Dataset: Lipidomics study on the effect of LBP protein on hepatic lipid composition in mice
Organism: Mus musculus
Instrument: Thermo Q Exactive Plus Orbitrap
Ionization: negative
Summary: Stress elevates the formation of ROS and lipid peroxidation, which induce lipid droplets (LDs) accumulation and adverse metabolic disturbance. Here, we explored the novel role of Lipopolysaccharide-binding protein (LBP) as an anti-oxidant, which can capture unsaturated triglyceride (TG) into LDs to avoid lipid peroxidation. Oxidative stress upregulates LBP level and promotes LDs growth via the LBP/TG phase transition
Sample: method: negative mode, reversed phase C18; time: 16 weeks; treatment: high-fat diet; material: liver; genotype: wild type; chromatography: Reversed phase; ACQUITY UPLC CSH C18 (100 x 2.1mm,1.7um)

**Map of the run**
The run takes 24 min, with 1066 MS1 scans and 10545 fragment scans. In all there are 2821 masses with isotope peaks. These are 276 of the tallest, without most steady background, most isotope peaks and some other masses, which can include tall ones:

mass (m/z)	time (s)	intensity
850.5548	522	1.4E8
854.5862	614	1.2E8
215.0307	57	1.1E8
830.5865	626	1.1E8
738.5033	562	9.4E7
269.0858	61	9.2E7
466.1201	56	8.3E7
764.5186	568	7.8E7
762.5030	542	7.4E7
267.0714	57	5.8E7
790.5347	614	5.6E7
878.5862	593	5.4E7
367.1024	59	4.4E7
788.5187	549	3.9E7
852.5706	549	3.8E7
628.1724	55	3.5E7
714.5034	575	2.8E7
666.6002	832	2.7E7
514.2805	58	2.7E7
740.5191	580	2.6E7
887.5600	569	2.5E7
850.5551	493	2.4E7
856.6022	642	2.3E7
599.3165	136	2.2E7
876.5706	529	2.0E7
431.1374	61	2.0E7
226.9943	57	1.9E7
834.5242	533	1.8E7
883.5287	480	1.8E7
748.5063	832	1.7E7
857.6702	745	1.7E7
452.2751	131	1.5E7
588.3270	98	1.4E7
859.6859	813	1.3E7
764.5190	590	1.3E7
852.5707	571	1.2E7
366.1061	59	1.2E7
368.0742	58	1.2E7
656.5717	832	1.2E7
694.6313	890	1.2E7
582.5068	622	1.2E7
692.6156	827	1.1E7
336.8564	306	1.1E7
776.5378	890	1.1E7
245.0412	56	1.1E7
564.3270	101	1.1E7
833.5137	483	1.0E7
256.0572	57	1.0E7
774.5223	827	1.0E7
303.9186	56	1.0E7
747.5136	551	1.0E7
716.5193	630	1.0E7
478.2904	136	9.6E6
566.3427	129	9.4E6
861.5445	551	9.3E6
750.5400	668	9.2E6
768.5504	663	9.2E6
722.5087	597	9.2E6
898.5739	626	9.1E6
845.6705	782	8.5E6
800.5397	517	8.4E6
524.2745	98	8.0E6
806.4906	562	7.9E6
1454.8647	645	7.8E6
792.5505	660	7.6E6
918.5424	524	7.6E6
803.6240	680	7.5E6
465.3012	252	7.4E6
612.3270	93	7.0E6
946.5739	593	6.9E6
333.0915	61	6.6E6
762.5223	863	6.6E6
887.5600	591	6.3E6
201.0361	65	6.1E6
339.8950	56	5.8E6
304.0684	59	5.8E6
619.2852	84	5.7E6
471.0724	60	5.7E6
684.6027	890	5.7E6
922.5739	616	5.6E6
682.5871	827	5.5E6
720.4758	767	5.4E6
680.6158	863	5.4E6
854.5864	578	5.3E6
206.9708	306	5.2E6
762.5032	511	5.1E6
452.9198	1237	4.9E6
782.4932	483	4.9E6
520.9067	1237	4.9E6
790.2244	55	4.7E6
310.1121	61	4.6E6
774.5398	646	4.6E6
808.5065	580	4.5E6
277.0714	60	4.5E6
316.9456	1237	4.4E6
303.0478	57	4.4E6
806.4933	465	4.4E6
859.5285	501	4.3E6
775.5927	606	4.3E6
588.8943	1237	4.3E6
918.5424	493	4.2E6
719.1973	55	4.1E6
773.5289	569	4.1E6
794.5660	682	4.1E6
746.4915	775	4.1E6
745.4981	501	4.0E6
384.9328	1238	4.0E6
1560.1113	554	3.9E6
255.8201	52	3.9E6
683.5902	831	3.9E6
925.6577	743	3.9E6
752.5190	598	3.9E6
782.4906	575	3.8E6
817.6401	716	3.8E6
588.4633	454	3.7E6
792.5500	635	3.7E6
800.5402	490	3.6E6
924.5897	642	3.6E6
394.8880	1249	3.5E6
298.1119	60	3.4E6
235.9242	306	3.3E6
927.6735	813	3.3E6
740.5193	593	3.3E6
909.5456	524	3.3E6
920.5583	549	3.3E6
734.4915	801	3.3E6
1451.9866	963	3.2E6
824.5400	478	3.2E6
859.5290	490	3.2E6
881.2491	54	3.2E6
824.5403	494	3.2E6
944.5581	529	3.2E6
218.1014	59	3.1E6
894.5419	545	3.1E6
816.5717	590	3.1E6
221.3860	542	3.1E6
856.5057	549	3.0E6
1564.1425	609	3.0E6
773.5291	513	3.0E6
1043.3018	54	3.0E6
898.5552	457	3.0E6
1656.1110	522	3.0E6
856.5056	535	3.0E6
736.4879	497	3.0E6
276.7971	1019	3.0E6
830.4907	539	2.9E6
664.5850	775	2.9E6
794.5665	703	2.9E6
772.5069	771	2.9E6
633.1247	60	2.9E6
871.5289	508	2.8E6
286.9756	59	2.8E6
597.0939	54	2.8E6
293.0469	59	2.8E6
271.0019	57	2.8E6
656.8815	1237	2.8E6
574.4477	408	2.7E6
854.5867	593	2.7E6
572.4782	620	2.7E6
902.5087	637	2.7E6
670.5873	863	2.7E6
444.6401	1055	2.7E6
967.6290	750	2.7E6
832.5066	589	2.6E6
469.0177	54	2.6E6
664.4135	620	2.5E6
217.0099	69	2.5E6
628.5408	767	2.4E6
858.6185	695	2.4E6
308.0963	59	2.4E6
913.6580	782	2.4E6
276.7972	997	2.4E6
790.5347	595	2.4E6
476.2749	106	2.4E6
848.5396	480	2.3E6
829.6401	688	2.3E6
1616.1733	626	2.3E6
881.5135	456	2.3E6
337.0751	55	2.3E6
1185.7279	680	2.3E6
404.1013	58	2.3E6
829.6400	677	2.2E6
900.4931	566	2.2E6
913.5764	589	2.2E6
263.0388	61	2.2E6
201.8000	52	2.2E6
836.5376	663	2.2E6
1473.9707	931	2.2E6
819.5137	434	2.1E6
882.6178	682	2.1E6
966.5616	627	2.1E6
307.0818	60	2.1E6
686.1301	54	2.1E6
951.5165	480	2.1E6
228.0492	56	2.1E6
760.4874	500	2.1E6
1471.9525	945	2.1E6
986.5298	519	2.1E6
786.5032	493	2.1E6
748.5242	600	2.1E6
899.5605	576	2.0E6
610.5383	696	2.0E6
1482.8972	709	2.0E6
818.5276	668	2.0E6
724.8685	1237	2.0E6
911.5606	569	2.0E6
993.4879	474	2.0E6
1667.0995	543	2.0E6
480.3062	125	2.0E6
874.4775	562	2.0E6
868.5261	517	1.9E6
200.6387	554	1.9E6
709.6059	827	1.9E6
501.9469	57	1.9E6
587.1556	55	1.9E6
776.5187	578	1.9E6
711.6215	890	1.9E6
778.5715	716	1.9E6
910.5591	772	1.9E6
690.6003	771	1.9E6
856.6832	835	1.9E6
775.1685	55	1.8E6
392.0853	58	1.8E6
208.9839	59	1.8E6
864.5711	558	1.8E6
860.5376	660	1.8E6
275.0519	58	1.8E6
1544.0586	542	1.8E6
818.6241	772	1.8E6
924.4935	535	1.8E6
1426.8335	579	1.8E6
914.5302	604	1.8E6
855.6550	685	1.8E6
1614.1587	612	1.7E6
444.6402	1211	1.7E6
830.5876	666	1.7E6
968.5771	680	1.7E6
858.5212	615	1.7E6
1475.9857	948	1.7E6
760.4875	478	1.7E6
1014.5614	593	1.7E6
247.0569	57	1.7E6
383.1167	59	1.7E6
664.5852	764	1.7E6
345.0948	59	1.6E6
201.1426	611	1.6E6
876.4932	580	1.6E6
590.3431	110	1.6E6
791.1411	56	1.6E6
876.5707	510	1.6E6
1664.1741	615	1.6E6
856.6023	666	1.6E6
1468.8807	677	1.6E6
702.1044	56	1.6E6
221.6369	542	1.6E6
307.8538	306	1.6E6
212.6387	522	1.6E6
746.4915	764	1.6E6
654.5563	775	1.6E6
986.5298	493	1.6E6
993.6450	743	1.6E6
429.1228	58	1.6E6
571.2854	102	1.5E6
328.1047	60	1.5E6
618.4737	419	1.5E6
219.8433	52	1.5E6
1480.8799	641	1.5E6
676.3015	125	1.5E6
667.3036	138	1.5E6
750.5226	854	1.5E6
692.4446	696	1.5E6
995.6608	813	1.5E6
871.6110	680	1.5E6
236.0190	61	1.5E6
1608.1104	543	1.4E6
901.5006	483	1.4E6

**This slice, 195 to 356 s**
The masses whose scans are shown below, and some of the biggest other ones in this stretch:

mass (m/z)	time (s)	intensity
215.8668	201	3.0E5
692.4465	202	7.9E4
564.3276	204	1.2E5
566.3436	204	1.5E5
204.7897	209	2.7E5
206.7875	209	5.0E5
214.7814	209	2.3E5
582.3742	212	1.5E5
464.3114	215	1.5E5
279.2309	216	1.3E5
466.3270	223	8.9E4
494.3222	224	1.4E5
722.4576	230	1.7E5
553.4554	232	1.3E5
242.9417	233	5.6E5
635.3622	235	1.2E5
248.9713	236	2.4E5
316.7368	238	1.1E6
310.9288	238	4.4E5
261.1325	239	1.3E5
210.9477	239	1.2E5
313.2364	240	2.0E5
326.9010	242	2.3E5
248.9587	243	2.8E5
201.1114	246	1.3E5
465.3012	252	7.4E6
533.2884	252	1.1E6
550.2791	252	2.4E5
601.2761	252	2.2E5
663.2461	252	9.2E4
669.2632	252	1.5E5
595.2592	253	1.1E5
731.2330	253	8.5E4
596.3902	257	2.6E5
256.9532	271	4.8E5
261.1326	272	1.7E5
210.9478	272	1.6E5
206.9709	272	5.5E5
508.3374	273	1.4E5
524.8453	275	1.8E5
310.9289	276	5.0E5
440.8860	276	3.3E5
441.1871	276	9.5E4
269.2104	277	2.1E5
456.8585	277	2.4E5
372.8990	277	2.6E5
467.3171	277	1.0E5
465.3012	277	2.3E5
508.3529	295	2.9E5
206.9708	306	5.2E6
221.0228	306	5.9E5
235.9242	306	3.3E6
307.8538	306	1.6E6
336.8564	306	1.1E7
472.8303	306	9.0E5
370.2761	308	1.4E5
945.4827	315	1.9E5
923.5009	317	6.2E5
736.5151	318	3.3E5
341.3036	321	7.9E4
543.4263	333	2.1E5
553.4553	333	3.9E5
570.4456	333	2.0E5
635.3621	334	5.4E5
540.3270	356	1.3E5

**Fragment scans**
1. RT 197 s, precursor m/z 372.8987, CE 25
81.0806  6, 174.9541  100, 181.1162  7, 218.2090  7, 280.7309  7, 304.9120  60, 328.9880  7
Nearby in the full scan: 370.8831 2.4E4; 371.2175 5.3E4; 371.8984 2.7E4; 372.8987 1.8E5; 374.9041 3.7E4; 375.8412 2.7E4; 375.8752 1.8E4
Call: Likely inorganic or metal-containing ion.

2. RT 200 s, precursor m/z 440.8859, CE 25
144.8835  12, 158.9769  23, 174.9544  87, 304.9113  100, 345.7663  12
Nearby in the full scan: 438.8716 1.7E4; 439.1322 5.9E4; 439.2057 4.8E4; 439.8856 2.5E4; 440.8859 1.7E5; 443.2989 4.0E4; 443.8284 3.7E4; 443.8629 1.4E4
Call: Likely inorganic or metal-containing ion. This scan alone may not settle the call.

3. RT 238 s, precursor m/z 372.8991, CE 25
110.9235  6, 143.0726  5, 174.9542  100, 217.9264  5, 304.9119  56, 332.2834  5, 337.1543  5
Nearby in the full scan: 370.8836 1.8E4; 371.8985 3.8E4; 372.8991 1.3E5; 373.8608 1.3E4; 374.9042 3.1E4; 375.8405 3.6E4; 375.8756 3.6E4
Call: Likely inorganic or metal-containing ion. This scan alone may not settle the call.

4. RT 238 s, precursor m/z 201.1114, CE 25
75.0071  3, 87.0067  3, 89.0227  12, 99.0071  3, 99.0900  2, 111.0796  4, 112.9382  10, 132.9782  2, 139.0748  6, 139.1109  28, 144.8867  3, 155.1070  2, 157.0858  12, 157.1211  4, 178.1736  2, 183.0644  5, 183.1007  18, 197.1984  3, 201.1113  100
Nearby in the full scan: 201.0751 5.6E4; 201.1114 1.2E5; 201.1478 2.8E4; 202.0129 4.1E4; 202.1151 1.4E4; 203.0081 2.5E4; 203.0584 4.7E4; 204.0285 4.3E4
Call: Tentative composition C10H17O4-.
Annotated peaks: 201.1113 = C10H17O4- (precursor); 183.1007 = C10H15O3- (H2O lost); 157.0858 = C8H13O3- (C2H4O lost); 155.1070 = C9H15O2- (CH2O2 lost); 139.1109 = C9H15O- (CH2O3 lost); 139.0748 = C8H11O2- (C2H6O2 lost); 99.0071 = C4H3O3- (C6H14O lost)

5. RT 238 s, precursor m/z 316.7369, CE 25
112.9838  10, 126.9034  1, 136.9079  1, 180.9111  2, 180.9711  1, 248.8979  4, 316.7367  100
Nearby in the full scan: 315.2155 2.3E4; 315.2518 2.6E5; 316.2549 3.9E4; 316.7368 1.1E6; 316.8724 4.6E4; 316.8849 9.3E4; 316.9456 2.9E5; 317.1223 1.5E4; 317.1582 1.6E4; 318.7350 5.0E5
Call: Likely inorganic or metal-containing ion.

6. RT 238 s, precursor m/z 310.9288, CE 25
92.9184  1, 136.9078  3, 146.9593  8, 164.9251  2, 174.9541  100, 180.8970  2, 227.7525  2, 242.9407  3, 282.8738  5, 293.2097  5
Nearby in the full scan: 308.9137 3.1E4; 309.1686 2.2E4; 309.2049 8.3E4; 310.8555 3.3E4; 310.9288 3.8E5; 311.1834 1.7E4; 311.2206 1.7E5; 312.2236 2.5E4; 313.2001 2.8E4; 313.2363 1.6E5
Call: Likely inorganic or metal-containing ion.

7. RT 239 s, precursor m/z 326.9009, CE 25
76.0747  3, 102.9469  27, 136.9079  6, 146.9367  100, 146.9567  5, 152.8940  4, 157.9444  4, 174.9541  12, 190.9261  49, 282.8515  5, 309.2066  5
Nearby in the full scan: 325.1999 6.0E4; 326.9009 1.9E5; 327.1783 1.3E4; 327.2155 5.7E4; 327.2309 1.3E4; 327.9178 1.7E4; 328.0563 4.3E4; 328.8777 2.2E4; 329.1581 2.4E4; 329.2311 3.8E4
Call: Likely inorganic or metal-containing ion.

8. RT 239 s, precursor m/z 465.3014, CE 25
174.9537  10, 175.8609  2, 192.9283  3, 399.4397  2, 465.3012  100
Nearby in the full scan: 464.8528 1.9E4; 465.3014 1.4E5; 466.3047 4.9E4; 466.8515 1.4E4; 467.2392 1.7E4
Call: Tentative composition C27H45O4S-.

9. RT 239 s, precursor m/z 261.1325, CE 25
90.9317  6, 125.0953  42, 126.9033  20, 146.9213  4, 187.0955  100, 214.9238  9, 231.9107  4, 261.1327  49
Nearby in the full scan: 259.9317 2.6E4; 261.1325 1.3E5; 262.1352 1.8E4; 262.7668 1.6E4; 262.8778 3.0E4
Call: Tentative composition C12H21O6-. This scan alone may not settle the call.
Annotated peaks: 261.1327 = C12H21O6- (precursor); 187.0955 = C9H15O4- (C3H6O2 lost); 125.0953 = C8H13O- (C4H8O5 lost)

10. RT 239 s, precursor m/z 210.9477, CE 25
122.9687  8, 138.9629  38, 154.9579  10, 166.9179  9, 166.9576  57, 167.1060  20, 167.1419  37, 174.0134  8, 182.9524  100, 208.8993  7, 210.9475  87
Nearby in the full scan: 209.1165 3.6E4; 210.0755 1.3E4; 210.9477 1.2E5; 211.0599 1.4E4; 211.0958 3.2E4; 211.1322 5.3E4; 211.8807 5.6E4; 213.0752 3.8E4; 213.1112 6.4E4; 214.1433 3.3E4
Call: Likely inorganic or metal-containing ion.

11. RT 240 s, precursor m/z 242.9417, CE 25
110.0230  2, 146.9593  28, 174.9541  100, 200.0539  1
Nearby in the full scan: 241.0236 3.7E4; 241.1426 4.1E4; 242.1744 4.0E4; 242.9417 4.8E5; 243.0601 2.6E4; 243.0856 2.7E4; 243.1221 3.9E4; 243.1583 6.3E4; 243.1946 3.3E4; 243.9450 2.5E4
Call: Likely inorganic or metal-containing ion. This scan alone may not settle the call.

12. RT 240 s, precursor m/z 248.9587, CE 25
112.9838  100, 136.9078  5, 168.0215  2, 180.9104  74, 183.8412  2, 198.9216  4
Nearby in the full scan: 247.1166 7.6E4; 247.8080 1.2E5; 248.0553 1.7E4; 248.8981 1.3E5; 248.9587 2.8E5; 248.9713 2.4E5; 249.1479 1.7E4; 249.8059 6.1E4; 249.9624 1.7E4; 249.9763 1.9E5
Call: Likely inorganic or metal-containing ion. The spectrum may be mixed.

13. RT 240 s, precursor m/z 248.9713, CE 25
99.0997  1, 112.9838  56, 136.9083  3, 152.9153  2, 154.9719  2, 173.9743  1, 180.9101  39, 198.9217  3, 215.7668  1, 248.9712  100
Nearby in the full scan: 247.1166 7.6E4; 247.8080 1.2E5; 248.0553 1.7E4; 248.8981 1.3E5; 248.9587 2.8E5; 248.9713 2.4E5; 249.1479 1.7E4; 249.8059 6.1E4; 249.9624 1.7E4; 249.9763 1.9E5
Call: Likely inorganic or metal-containing ion. This scan alone may not settle the call. The spectrum may be mixed.

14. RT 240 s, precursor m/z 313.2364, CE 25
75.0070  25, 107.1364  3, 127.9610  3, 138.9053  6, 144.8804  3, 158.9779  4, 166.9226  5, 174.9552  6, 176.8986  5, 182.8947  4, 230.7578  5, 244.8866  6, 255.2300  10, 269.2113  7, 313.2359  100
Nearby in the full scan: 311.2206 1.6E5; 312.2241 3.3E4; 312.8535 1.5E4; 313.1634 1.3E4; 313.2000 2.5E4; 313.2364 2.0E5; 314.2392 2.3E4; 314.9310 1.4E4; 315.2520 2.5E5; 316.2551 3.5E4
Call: Likely formula C18H34O4 ([M-H]-, ion C18H33O4-).

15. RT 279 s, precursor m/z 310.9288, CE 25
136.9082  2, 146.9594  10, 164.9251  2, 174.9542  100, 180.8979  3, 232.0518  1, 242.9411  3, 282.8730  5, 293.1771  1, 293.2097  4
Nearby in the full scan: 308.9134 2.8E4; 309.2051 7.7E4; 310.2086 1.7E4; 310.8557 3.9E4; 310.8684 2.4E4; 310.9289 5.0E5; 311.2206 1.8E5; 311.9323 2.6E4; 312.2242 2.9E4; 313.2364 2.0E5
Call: Likely inorganic or metal-containing ion.

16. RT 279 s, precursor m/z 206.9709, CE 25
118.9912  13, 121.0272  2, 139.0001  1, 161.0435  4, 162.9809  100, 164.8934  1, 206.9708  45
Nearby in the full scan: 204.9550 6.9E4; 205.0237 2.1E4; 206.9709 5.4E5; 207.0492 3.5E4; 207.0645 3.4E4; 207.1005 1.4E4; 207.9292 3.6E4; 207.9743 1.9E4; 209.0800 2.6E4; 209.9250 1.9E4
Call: Likely inorganic or metal-containing ion. This scan alone may not settle the call.

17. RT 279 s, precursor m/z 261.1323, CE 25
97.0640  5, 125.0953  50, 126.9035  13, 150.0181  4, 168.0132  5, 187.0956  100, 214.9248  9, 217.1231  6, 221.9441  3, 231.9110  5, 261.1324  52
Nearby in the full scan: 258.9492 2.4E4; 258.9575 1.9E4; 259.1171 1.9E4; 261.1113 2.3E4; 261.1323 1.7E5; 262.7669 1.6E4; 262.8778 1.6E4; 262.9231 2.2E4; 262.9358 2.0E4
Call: Tentative composition C12H21O6-. This scan alone may not settle the call.
Annotated peaks: 261.1324 = C12H21O6- (precursor); 187.0956 = C9H15O4- (C3H6O2 lost); 125.0953 = C8H13O- (C4H8O5 lost)

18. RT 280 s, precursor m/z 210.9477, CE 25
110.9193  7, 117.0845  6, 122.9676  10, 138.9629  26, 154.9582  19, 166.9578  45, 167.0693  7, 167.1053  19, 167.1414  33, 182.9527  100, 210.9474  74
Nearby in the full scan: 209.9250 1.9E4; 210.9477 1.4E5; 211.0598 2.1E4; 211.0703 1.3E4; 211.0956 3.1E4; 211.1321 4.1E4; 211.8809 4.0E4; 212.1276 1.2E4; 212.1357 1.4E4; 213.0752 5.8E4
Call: Likely inorganic or metal-containing ion.

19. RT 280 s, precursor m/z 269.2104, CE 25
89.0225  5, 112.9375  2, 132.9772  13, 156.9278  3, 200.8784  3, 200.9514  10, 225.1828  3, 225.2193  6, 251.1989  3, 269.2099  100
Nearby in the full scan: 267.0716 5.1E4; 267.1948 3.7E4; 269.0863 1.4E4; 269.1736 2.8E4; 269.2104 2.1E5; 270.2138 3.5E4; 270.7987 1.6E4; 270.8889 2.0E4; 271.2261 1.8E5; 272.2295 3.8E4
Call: Composition C16H29O3-; not identified further. This scan alone may not settle the call.

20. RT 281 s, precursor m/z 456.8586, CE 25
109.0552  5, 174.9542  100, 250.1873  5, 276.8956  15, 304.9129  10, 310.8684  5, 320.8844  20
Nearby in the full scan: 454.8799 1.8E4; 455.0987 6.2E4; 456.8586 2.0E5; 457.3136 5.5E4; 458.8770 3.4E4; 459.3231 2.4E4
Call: Likely inorganic or metal-containing ion.

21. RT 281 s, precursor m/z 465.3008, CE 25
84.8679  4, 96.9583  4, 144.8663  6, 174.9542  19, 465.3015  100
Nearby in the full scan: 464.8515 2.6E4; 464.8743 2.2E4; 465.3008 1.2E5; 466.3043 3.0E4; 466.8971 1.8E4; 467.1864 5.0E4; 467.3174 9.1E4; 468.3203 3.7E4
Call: Composition C27H45O4S-; not identified further. This scan alone may not settle the call.

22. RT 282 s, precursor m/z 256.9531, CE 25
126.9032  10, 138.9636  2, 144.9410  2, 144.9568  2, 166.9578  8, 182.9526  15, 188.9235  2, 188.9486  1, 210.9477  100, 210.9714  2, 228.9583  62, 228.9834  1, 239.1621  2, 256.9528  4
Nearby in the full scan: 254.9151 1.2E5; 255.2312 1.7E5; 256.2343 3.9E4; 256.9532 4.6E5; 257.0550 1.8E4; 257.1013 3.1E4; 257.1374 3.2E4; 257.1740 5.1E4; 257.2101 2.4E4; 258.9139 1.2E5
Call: Likely inorganic or metal-containing ion.

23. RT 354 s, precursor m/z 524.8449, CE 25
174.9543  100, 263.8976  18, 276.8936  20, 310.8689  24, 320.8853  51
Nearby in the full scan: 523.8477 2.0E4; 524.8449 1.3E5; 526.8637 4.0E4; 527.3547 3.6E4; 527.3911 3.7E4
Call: Likely inorganic or metal-containing ion.

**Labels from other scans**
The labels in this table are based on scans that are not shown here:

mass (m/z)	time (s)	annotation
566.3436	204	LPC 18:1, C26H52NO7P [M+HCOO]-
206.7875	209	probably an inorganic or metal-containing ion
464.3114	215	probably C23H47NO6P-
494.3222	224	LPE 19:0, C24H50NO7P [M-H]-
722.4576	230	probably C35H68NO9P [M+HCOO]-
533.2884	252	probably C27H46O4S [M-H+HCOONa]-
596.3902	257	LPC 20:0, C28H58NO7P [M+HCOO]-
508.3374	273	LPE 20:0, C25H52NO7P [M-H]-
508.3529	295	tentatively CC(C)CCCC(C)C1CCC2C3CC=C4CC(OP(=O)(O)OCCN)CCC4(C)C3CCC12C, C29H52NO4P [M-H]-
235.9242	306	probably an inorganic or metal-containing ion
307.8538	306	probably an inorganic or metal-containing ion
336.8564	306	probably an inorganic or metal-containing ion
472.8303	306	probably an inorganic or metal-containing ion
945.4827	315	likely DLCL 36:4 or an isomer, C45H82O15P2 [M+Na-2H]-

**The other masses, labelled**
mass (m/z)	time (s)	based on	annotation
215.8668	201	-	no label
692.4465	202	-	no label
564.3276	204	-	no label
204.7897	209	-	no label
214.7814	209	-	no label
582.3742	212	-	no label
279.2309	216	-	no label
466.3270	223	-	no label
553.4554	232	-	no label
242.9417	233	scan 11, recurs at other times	probably an inorganic or metal-containing ion (perhaps background, or a peak's tail)
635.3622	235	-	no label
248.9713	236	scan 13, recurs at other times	probably an inorganic or metal-containing ion (perhaps background, or a peak's tail)
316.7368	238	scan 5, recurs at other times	probably an inorganic or metal-containing ion (perhaps background, or a peak's tail)
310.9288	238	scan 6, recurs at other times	probably an inorganic or metal-containing ion (perhaps background, or a peak's tail)
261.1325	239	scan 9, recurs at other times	tentatively C12H21O6- (perhaps background, or a peak's tail)
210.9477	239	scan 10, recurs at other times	probably an inorganic or metal-containing ion (perhaps background, or a peak's tail)
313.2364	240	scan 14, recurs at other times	probably C18H34O4 [M-H]- (perhaps background, or a peak's tail)
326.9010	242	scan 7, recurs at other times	probably an inorganic or metal-containing ion (perhaps background, or a peak's tail)
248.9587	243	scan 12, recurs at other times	probably an inorganic or metal-containing ion (perhaps background, or a peak's tail)
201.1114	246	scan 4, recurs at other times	tentatively C10H17O4- (perhaps background, or a peak's tail)
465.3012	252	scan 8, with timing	probably [M-H]- of the molecule that gives 533.2884 (C27H46O4S)
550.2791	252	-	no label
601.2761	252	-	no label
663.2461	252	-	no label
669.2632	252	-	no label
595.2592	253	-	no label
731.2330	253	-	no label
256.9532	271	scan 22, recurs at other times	probably an inorganic or metal-containing ion (perhaps background, or a peak's tail)
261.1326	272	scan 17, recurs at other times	tentatively C12H21O6- (perhaps background, or a peak's tail)
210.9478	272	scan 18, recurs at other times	probably an inorganic or metal-containing ion (perhaps background, or a peak's tail)
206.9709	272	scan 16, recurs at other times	probably an inorganic or metal-containing ion (perhaps background, or a peak's tail)
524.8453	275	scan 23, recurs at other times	probably an inorganic or metal-containing ion (perhaps background, or a peak's tail)
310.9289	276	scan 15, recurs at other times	probably an inorganic or metal-containing ion (perhaps background, or a peak's tail)
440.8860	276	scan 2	probably an inorganic or metal-containing ion
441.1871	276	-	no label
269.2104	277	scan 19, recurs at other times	probably C16H29O3- (perhaps background, or a peak's tail)
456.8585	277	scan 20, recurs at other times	probably an inorganic or metal-containing ion (perhaps background, or a peak's tail)
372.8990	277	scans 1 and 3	probably an inorganic or metal-containing ion
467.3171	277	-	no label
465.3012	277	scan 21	probably C27H45O4S-
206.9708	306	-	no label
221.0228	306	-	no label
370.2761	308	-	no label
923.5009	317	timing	probably [M-H]- of the molecule that gives 945.4827 (likely DLCL 36:4 or an isomer)
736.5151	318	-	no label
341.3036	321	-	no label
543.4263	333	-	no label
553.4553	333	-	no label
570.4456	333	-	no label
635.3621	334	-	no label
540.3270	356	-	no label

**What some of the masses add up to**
- At 252 s, 2 masses probably come from one molecule, C27H46O4S: 533.2884 [M-H+HCOONa]- and 465.3012 [M-H]-.
- At 315 s, 2 masses probably come from one molecule, likely DLCL 36:4 or an isomer (C45H82O15P2): 945.4827 [M+Na-2H]- and 923.5009 [M-H]-.